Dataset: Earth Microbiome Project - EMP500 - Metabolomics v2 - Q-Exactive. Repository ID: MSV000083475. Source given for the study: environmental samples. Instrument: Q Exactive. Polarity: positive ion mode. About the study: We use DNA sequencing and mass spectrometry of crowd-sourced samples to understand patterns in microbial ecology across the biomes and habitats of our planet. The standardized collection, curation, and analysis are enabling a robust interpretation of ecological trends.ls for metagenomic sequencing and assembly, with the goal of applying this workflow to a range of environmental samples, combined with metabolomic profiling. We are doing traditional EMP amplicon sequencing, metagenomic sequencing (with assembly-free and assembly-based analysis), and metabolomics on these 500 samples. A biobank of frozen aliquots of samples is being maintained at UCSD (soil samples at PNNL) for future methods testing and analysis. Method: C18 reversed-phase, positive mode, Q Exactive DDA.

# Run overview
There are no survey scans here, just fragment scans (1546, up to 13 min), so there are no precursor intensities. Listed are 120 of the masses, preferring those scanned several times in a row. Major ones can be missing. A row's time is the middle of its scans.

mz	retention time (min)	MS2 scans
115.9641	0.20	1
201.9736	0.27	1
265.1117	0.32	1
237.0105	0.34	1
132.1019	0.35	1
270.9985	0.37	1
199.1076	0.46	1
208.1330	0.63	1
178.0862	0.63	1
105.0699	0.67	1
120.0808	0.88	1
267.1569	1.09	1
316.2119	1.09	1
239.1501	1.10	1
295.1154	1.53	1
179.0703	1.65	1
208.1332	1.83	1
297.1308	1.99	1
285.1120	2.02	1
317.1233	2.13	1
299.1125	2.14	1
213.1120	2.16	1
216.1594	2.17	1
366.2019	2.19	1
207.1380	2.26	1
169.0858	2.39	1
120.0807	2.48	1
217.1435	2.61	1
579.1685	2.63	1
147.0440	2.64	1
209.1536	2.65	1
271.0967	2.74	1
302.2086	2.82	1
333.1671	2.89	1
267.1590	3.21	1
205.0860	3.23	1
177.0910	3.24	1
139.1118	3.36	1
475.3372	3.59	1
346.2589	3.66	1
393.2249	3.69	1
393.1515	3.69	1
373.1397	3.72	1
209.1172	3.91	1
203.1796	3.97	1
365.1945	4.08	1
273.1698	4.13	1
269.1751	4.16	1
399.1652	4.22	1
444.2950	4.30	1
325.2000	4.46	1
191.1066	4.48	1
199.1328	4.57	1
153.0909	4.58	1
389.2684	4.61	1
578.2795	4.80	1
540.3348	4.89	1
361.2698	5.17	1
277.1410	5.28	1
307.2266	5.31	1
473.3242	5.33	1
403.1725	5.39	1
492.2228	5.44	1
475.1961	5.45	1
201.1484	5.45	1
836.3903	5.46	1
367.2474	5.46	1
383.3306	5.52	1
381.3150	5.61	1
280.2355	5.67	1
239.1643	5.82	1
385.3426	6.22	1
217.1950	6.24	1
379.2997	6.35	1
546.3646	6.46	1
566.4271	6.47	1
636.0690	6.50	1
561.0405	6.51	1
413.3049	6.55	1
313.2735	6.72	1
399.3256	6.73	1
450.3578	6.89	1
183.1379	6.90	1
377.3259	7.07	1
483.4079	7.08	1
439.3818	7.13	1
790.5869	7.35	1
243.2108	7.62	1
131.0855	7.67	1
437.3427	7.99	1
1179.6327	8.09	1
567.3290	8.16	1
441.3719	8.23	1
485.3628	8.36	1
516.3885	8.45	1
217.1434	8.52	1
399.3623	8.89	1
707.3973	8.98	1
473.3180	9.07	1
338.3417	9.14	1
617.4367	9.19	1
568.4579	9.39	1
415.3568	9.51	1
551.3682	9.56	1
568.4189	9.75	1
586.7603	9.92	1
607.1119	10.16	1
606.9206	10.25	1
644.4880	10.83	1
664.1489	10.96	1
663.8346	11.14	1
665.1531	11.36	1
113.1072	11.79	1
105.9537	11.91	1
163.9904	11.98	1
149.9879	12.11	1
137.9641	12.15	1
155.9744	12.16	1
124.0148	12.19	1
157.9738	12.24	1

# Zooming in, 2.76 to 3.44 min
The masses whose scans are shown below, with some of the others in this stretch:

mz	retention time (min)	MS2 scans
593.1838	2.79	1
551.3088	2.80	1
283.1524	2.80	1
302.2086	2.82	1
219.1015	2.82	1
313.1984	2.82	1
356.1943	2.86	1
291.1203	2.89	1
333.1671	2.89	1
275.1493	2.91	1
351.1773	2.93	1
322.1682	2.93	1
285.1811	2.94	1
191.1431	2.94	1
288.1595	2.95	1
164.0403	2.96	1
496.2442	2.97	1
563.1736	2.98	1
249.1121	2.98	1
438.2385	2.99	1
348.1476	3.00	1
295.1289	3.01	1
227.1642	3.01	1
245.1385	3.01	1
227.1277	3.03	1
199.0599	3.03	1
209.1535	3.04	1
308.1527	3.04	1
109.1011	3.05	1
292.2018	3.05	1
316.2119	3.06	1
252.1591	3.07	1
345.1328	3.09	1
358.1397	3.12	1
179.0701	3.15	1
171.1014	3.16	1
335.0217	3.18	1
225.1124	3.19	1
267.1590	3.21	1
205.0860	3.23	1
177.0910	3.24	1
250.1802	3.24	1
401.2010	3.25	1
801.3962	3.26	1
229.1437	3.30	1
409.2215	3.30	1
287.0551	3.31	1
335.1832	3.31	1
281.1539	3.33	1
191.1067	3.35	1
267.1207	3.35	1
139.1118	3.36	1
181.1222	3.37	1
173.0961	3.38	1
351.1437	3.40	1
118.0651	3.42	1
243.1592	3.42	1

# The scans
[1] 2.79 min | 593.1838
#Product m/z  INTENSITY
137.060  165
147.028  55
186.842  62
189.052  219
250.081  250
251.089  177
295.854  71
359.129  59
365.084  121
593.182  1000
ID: Likely formula C26H34O14 ([M+Na]+, ion C26H34NaO14+).
Assigned peaks: m/z 593.182 C26H34NaO14+ precursor; m/z 365.084 C15H18NaO9+; m/z 359.129 C23H19O4+; m/z 251.089 C11H16NaO5+; m/z 250.081 C11H15NaO5+•; m/z 189.052 C9H10NaO3+; m/z 147.028 C5H7O5+; m/z 137.060 C8H9O2+
Structure candidates for C26H34O14 [M+Na]+, most likely first: COc1cc(C(=O)OCC2OC(Oc3c(OC)cc(CC(O)CO)cc3OC)C(O)C(O)C2O)cc(OC)c1O (in silico) 0.19; not listed 0.81

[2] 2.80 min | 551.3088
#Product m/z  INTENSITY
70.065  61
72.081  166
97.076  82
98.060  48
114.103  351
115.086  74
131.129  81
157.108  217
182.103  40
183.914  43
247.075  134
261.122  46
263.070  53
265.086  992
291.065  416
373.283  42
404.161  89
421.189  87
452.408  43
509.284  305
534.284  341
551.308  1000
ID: [M+H]+ of C28H38N8O4; best candidate, uncertain: Hordatine A, NC(N)=NCCCCNC(=O)C=Cc1ccc2c(c1)C(C(=O)NCCCCN=C(N)N)C(c1ccc(O)cc1)O2. Likely class: 2-arylbenzofuran flavonoids.
Assigned peaks: m/z 551.308 C28H39N8O4+ precursor; m/z 534.284 C28H36N7O4+ loss of NH3; m/z 404.161 C23H22N3O4+; m/z 373.283 C19H33N8+; m/z 291.065 C18H11O4+; m/z 265.086 C17H13O3+; m/z 263.070 C17H11O3+; m/z 247.075 C17H11O2+; m/z 182.103 C7H12N5O+; m/z 157.108 C6H13N4O+; m/z 131.129 C5H15N4+; m/z 115.086 C5H11N2O+; m/z 114.103 C5H12N3+; m/z 98.060 C5H8NO+; m/z 97.076 C5H9N2+; m/z 72.081 C4H10N+; m/z 70.065 C4H8N+
Structure candidates for C28H38N8O4 [M+H]+, most likely first: Hordatine A, NC(N)=NCCCCNC(=O)C=Cc1ccc2c(c1)C(C(=O)NCCCCN=C(N)N)C(c1ccc(O)cc1)O2 0.63; NNC=NCCCCNC(=O)C=Cc1ccc2c(c1)C(C(=O)NCCCCN=CNN)C(c1ccc(O)cc1)O2 0.04; not listed 0.33

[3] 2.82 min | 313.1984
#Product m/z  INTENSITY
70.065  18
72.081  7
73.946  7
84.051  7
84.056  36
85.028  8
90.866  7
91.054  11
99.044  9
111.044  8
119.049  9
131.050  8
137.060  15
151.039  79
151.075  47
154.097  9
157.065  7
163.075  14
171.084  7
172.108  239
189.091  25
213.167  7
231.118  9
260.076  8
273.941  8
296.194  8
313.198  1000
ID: Best ion formula, uncertain: C13H25N6O3+. Another ion of the same compound would help confirm this.
Assigned peaks: m/z 313.198 C13H25N6O3+ precursor; m/z 172.108 C7H14N3O2+; m/z 151.075 C9H11O2+; m/z 151.039 C8H7O3+; m/z 137.060 C8H9O2+; m/z 91.054 C7H7+; m/z 84.056 C3H6N3+; m/z 70.065 C4H8N+

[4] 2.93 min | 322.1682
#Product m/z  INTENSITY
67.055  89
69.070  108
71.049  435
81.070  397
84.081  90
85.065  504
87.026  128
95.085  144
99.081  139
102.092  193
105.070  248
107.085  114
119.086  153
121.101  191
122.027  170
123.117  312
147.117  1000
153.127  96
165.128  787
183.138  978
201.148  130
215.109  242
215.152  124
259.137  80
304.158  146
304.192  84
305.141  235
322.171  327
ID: Likely formula C14H27NO5S ([M+H]+, ion C14H28NO5S+). Likely class: Carboxylic acids and derivatives.
Assigned peaks: m/z 322.171 C14H28NO5S+ precursor; m/z 305.141 C14H25O5S+ loss of NH3; m/z 304.158 C14H26NO4S+ loss of H2O; m/z 215.109 C11H19O2S+; m/z 201.148 C11H21O3+; m/z 183.138 C11H19O2+; m/z 165.128 C11H17O+; m/z 153.127 C10H17O+; m/z 147.117 C11H15+; m/z 123.117 C9H15+; m/z 122.027 C3H8NO2S+; m/z 119.086 C9H11+; m/z 107.085 C8H11+; m/z 105.070 C8H9+; m/z 102.092 C5H12NO+; m/z 99.081 C6H11O+; m/z 95.085 C7H11+; m/z 87.026 C4H7S+; m/z 85.065 C5H9O+; m/z 84.081 C5H10N+; m/z 81.070 C6H9+; m/z 71.049 C4H7O+; m/z 69.070 C5H9+; m/z 67.055 C5H7+

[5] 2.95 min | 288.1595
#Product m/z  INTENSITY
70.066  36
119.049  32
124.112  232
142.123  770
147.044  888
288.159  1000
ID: Level 2: Thesinine | C17H21NO3 | [M+H]+ | c1(O)ccc(C=CC(=O)OCC2CCN3CCCC23)cc1. Class: Cinnamic acids and derivatives.
Assigned peaks: m/z 288.159 C17H22NO3+ precursor; m/z 147.044 C9H7O2+ coumaroyl acylium; m/z 142.123 C8H16NO+; m/z 124.112 C8H14N+; m/z 119.049 C8H7O+; m/z 70.066 C4H8N+ pyrrolinium (proline/pyrrolidine immonium)

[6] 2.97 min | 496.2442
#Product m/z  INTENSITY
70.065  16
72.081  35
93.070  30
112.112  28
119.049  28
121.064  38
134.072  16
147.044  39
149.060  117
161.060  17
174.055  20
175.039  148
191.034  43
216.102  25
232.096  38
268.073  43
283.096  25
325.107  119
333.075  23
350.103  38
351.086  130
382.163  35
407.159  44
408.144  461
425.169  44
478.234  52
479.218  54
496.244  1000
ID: Likely formula C27H33N3O6 ([M+H]+, ion C27H34N3O6+).
Assigned peaks: m/z 496.244 C27H34N3O6+ precursor; m/z 479.218 C27H31N2O6+ loss of NH3; m/z 478.234 C27H32N3O5+ loss of H2O; m/z 408.144 C23H22NO6+ loss of C4H12N2; m/z 407.159 C23H23N2O5+ loss of C4H11NO; m/z 351.086 C20H15O6+; m/z 350.103 C20H16NO5+; m/z 325.107 C19H17O5+; m/z 283.096 C17H15O4+; m/z 232.096 C13H14NO3+; m/z 216.102 C13H14NO2+; m/z 191.034 C10H7O4+; m/z 175.039 C10H7O3+; m/z 174.055 C10H8NO2+; m/z 149.060 C9H9O2+; m/z 147.044 C9H7O2+; m/z 121.064 C8H9O+; m/z 119.049 C8H7O+; m/z 112.112 C7H14N+; m/z 93.070 C7H9+; m/z 72.081 C4H10N+
Structure candidates for C27H33N3O6 [M+H]+, most likely first: COc1ccc2cc1Oc1cc(cc(OC)c1O)C=CC(=O)NCCCCNCCCNC(=O)C=C2 0.07; COc1cc2ccc1Oc1cc(cc(OC)c1O)C=CC(=O)NCCCCNCCCNC(=O)C=C2 (in silico) 0.05; COc1c2ccc(c1OC)Oc1cc(ccc1O)C=CC(=O)NCCCNCCCCNC(=O)C=C2 0.04; not listed 0.84

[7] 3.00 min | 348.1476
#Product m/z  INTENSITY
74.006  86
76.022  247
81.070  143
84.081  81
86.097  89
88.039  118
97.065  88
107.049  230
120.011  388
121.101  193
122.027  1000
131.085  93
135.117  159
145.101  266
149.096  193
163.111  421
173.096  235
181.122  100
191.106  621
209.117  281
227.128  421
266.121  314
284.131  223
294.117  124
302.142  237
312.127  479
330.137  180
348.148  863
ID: Likely formula C15H25NO6S ([M+H]+, ion C15H26NO6S+).
Assigned peaks: m/z 348.148 C15H26NO6S+ precursor; m/z 330.137 C15H24NO5S+ loss of H2O; m/z 312.127 C15H22NO4S+ loss of 2 H2O; m/z 302.142 C14H24NO4S+ loss of CH2O2; m/z 284.131 C14H22NO3S+ loss of CH2O2 + H2O; m/z 266.121 C14H20NO2S+; m/z 227.128 C12H19O4+; m/z 209.117 C12H17O3+; m/z 191.106 C12H15O2+; m/z 181.122 C11H17O2+; m/z 173.096 C12H13O+; m/z 163.111 C11H15O+; m/z 149.096 C10H13O+; m/z 145.101 C11H13+; m/z 135.117 C10H15+; m/z 131.085 C10H11+; m/z 122.027 C3H8NO2S+; m/z 120.011 C3H6NO2S+; m/z 107.049 C7H7O+; m/z 97.065 C6H9O+; m/z 88.039 C3H6NO2+; m/z 86.097 C5H12N+; m/z 84.081 C5H10N+; m/z 81.070 C6H9+; m/z 76.022 C2H6NS+; m/z 74.006 C2H4NS+
Structure candidates for C15H25NO6S [M+H]+, most likely first: NC(CSC(C=CCCCCCCC(=O)O)CC(=O)O)C(=O)O (in silico) 0.06; NC(CSC1CC(=O)OC1CCCCCCCC(=O)O)C(=O)O (in silico) 0.04; not listed 0.90

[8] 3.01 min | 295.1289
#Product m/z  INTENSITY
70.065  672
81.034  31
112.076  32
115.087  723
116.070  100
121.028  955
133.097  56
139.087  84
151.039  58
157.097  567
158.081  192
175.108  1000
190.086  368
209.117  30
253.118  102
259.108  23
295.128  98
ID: Likely formula C14H18N2O5 ([M+H]+, ion C14H19N2O5+). Likely class: Carboxylic acids and derivatives.
Assigned peaks: m/z 295.128 C14H19N2O5+ precursor; m/z 253.118 C12H17N2O4+ loss of C2H2O; m/z 190.086 C11H12NO2+; m/z 175.108 C7H15N2O3+; m/z 158.081 C7H12NO3+; m/z 157.097 C7H13N2O2+; m/z 151.039 C8H7O3+; m/z 139.087 C7H11N2O+; m/z 133.097 C5H13N2O2+; m/z 121.028 C7H5O2+; m/z 116.070 C5H10NO2+; m/z 115.087 C5H11N2O+; m/z 70.065 C4H8N+
Structure candidates for C14H18N2O5 [M+H]+, most likely first: CC(=O)NC(CCCNC(=O)c1ccccc1O)C(=O)O (in silico) 0.21; not listed 0.79

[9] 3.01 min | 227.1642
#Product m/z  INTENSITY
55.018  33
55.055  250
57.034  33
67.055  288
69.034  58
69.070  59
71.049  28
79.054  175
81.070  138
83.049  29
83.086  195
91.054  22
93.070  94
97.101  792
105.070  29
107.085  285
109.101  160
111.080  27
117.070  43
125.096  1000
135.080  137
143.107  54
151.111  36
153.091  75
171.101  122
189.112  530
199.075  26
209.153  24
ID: Ion formula C13H23O3+; adduct and structure open.
Assigned peaks: m/z 171.101 C9H15O3+ loss of C4H8; m/z 153.091 C9H13O2+ loss of C4H10O; m/z 143.107 C8H15O2+ loss of C5H8O; m/z 125.096 C8H13O+; m/z 117.070 C9H9+; m/z 109.101 C8H13+; m/z 107.085 C8H11+; m/z 97.101 C7H13+; m/z 93.070 C7H9+; m/z 83.086 C6H11+; m/z 81.070 C6H9+; m/z 79.054 C6H7+; m/z 69.070 C5H9+; m/z 69.034 C4H5O+; m/z 67.055 C5H7+; m/z 55.055 C4H7+

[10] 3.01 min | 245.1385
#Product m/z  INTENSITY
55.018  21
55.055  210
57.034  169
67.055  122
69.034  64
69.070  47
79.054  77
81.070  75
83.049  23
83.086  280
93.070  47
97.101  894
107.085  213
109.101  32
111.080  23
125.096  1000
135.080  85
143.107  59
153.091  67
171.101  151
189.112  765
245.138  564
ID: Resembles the [M+H]+ spectrum of Diethyl 2-methyl-3-oxosuccinate (CCOC(=O)C(=O)C(C)C(=O)OCC, m/z 203.0914); the precursor differs by +C3H6. Formula C12H20O5, [M+H]+. The link is tentative.
Assigned peaks: m/z 245.138 C12H21O5+ precursor; m/z 189.112 C9H17O4+ loss of C3H4O; m/z 171.101 C9H15O3+ loss of C3H6O2; m/z 153.091 C9H13O2+ loss of C3H8O3; m/z 135.080 C9H11O+; m/z 125.096 C8H13O+; m/z 111.080 C7H11O+; m/z 109.101 C8H13+; m/z 107.085 C8H11+; m/z 97.101 C7H13+; m/z 93.070 C7H9+; m/z 83.086 C6H11+; m/z 81.070 C6H9+; m/z 79.054 C6H7+; m/z 69.070 C5H9+; m/z 69.034 C4H5O+; m/z 67.055 C5H7+; m/z 57.034 C3H5O+; m/z 55.055 C4H7+

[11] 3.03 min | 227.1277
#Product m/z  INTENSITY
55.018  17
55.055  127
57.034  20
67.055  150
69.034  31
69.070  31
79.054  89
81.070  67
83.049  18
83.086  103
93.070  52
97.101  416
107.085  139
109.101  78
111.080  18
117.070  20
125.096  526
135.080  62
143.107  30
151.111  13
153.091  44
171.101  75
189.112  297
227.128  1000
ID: Ion formula C12H19O4+; adduct and structure open.
Assigned peaks: m/z 227.128 C12H19O4+ precursor; m/z 189.112 C9H17O4+ loss of C3H2; m/z 171.101 C9H15O3+ loss of C3H4O; m/z 153.091 C9H13O2+ loss of C3H6O2; m/z 143.107 C8H15O2+ loss of C4H4O2; m/z 135.080 C9H11O+ loss of C3H8O3; m/z 125.096 C8H13O+; m/z 109.101 C8H13+; m/z 107.085 C8H11+; m/z 97.101 C7H13+; m/z 93.070 C7H9+; m/z 83.086 C6H11+; m/z 81.070 C6H9+; m/z 79.054 C6H7+; m/z 69.070 C5H9+; m/z 69.034 C4H5O+; m/z 67.055 C5H7+; m/z 55.055 C4H7+

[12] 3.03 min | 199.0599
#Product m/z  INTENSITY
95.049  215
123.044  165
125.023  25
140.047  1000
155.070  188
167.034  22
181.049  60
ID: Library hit: Syringic acid; C9H10O5; [M+H]+; Oc1c(OC)cc(C(=O)O)cc1OC. Compound class: Benzene and substituted derivatives.
Assigned peaks: m/z 181.049 C9H9O4+ loss of H2O; m/z 167.034 C8H7O4+ loss of CH4O; m/z 155.070 C8H11O3+ loss of CO2; m/z 140.047 C7H8O3+•; m/z 125.023 C6H5O3+ loss of C3H6O2; m/z 123.044 C7H7O2+ loss of C2H4O3; m/z 95.049 C6H7O+

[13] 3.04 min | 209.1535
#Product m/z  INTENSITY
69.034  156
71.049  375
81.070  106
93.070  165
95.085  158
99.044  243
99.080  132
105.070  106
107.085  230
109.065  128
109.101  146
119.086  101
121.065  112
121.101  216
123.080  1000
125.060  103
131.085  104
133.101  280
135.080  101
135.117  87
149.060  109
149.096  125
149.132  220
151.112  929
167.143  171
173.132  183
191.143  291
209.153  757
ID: Likely formula C13H20O2 ([M+H]+, ion C13H21O2+).
Assigned peaks: m/z 209.153 C13H21O2+ precursor; m/z 191.143 C13H19O+ loss of H2O; m/z 173.132 C13H17+ loss of 2 H2O; m/z 167.143 C11H19O+ loss of C2H2O; m/z 151.112 C10H15O+ loss of C3H6O; m/z 149.132 C11H17+ loss of C2H4O2; m/z 149.096 C10H13O+ loss of C3H8O; m/z 135.117 C10H15+ loss of C3H6O2; m/z 135.080 C9H11O+ loss of C4H10O; m/z 133.101 C10H13+ loss of C3H8O2; m/z 131.085 C10H11+; m/z 125.060 C7H9O2+ loss of C6H12; m/z 123.080 C8H11O+ loss of C5H10O; m/z 121.065 C8H9O+ loss of C5H12O; m/z 119.086 C9H11+ loss of C4H10O2; m/z 109.101 C8H13+; m/z 109.065 C7H9O+; m/z 107.085 C8H11+; m/z 105.070 C8H9+; m/z 99.080 C6H11O+; m/z 99.044 C5H7O2+; m/z 95.085 C7H11+; m/z 93.070 C7H9+; m/z 81.070 C6H9+; m/z 71.049 C4H7O+; m/z 69.034 C4H5O+
Structure candidates for C13H20O2 [M+H]+, most likely first: CC(=O)C=CC12OC1(C)CCCC2(C)C 0.27; 3,5,5-trimethyl-4-(3-oxobutyl)cyclohex-3-en-1-one, CC(=O)CCC1=C(C)CC(=O)CC1(C)C (in silico) 0.03; not listed 0.70

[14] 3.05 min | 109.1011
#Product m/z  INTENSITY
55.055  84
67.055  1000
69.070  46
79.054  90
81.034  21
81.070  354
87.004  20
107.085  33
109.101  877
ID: Ion formula C8H13+; adduct and structure open.
Assigned peaks: m/z 109.101 C8H13+ precursor; m/z 81.070 C6H9+ loss of C2H4; m/z 79.054 C6H7+ loss of C2H6; m/z 69.070 C5H9+ loss of C3H4; m/z 67.055 C5H7+ loss of C3H6; m/z 55.055 C4H7+ loss of C4H6

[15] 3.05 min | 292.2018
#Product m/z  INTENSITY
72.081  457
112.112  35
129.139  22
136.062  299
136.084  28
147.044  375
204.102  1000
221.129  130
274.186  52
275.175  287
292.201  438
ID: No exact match. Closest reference: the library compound, NCCCCNCCCNC(=O)C=Cc1ccccc1 ([M+H]+ 276.2070), shifted by +15.9949 (+O). That gives C16H25N3O2 ([M+H]+). Likely change: an extra oxygen (hydroxylated or oxidized form). The link is tentative.
Assigned peaks: m/z 292.201 C16H26N3O2+ precursor; m/z 275.175 C16H23N2O2+ loss of NH3; m/z 221.129 C12H17N2O2+ loss of C4H9N; m/z 204.102 C12H14NO2+ loss of C4H12N2; m/z 147.044 C9H7O2+; m/z 112.112 C7H14N+; m/z 72.081 C4H10N+

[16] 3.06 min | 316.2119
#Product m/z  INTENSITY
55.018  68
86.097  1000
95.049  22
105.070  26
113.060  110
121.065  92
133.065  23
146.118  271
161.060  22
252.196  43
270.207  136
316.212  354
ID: Likely formula C16H29NO5 ([M+H]+, ion C16H30NO5+).
Assigned peaks: m/z 316.212 C16H30NO5+ precursor; m/z 270.207 C15H28NO3+ loss of CH2O2; m/z 252.196 C15H26NO2+ loss of CH2O2 + H2O; m/z 146.118 C7H16NO2+; m/z 121.065 C8H9O+; m/z 113.060 C6H9O2+; m/z 86.097 C5H12N+; m/z 55.018 C3H3O+
Structure candidates for C16H29NO5 [M+H]+, most likely first: CC(C)CC(NC(=O)CCCCCCCCC(=O)O)C(=O)O (in silico) 0.09; CCC(C)C(NC(=O)CCCCCCCCC(=O)O)C(=O)O (in silico) 0.05; CCCCCCCC(=O)N(C(=O)CO)C(C(=O)O)C(C)CC (in silico) 0.03; not listed 0.83

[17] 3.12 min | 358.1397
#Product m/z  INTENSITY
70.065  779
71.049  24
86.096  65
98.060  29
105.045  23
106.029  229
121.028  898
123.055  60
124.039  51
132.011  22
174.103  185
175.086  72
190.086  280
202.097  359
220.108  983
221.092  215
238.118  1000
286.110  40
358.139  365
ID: Likely formula C18H19N3O5 ([M+H]+, ion C18H20N3O5+). Likely class: Carboxylic acids and derivatives.
Assigned peaks: m/z 358.139 C18H20N3O5+ precursor; m/z 238.118 C11H16N3O3+; m/z 221.092 C11H13N2O3+; m/z 220.108 C11H14N3O2+; m/z 202.097 C11H12N3O+; m/z 190.086 C11H12NO2+; m/z 175.086 C10H11N2O+; m/z 174.103 C10H12N3+; m/z 124.039 C6H6NO2+; m/z 123.055 C6H7N2O+; m/z 121.028 C7H5O2+; m/z 106.029 C6H4NO+; m/z 86.096 C5H12N+; m/z 70.065 C4H8N+

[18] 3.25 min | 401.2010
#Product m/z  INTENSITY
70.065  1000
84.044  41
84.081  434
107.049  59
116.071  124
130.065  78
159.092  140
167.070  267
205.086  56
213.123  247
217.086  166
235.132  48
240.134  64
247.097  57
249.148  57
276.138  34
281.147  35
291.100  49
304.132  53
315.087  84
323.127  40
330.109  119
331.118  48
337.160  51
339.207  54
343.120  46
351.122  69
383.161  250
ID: Fragments with one fitting formula: 167.070 C9H11O3+, 159.092 C10H11N2+, 130.065 C9H8N+, 116.071 C5H10NO2+, 107.049 C7H7O+, 84.081 C5H10N+, 70.065 C4H8N+. Commonly read as 84.081 (lysine or pipecolate immonium), 70.065 (proline immonium), though other structures fit.

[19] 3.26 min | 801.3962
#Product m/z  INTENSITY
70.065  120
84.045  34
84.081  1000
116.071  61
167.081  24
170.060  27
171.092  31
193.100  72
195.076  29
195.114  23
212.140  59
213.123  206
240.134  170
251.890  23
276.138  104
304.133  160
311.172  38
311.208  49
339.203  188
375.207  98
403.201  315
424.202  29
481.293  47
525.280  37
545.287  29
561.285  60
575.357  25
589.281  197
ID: Fragments with one fitting formula: 116.071 C5H10NO2+, 84.081 C5H10N+, 70.065 C4H8N+. Commonly read as 84.081 (lysine or pipecolate immonium), though other structures fit.

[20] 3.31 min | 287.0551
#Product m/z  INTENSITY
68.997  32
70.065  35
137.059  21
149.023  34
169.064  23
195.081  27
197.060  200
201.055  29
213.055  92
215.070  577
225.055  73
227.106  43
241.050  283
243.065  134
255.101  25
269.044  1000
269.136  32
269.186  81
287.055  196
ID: Ion formula C15H11O6+; adduct and structure open.
Assigned peaks: m/z 287.055 C15H11O6+ precursor; m/z 269.044 C15H9O5+ loss of H2O; m/z 243.065 C14H11O4+ loss of CO2; m/z 241.050 C14H9O4+ loss of CH2O2; m/z 225.055 C14H9O3+ loss of CH2O3; m/z 215.070 C13H11O3+ loss of C2O3; m/z 213.055 C13H9O3+ loss of C2H2O3; m/z 197.060 C13H9O2+ loss of C2H2O4

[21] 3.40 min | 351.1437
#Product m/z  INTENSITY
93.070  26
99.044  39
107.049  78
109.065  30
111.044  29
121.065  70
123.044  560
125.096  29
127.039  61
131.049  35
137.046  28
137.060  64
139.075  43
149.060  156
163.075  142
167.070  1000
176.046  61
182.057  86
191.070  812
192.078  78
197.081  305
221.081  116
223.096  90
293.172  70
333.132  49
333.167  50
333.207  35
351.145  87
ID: Likely formula C18H22O7 ([M+H]+, ion C18H23O7+).
Assigned peaks: m/z 351.145 C18H23O7+ precursor; m/z 333.132 C18H21O6+ loss of H2O; m/z 223.096 C12H15O4+; m/z 221.081 C12H13O4+; m/z 197.081 C10H13O4+; m/z 191.070 C11H11O3+; m/z 167.070 C9H11O3+; m/z 163.075 C10H11O2+; m/z 149.060 C9H9O2+; m/z 139.075 C8H11O2+; m/z 137.060 C8H9O2+; m/z 127.039 C6H7O3+; m/z 123.044 C7H7O2+; m/z 121.065 C8H9O+; m/z 107.049 C7H7O+

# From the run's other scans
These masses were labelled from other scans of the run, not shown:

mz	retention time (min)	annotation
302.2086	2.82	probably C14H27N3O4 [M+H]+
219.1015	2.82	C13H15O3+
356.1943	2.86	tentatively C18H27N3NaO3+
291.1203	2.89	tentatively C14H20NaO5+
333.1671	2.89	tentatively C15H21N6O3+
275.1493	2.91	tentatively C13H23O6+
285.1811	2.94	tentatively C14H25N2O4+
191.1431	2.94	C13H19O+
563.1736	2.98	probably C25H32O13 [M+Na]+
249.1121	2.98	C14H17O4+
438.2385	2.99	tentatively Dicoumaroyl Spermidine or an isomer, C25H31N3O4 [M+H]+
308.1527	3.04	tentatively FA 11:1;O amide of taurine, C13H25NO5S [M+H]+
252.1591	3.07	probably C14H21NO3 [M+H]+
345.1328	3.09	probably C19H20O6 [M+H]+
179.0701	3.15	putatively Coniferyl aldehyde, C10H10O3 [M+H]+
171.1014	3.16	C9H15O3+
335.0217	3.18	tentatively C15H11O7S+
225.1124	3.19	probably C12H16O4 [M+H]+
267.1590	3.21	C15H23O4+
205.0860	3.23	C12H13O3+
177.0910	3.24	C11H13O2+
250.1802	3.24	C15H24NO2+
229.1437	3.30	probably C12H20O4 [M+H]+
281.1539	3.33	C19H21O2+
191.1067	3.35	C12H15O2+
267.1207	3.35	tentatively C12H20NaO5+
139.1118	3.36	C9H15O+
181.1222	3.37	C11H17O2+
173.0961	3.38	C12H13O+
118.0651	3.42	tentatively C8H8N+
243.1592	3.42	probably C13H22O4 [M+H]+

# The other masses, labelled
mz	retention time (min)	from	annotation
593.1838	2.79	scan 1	probably C26H34O14 [M+Na]+
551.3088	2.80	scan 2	tentatively Hordatine A, C28H38N8O4 [M+H]+
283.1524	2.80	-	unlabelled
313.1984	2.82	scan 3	tentatively C13H25N6O3+
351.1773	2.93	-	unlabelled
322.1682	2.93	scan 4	probably C14H27NO5S [M+H]+
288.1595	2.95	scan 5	putatively Thesinine, C17H21NO3 [M+H]+
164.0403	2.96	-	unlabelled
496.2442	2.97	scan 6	probably C27H33N3O6 [M+H]+
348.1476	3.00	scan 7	probably C15H25NO6S [M+H]+
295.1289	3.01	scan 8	probably C14H18N2O5 [M+H]+
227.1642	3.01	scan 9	C13H23O3+
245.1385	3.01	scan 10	probably C12H20O5 [M+H]+
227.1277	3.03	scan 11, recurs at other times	C12H19O4+ (perhaps background, or a peak's tail)
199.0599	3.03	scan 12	putatively Syringic acid, C9H10O5 [M+H]+
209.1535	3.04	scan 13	probably C13H20O2 [M+H]+
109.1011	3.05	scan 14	C8H13+
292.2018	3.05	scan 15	probably C16H25N3O2 [M+H]+
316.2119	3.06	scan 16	probably C16H29NO5 [M+H]+
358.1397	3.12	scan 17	probably C18H19N3O5 [M+H]+
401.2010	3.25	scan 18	unlabelled
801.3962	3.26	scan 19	unlabelled
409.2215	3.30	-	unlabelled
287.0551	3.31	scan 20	C15H11O6+
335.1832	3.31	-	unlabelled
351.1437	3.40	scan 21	probably C18H22O7 [M+H]+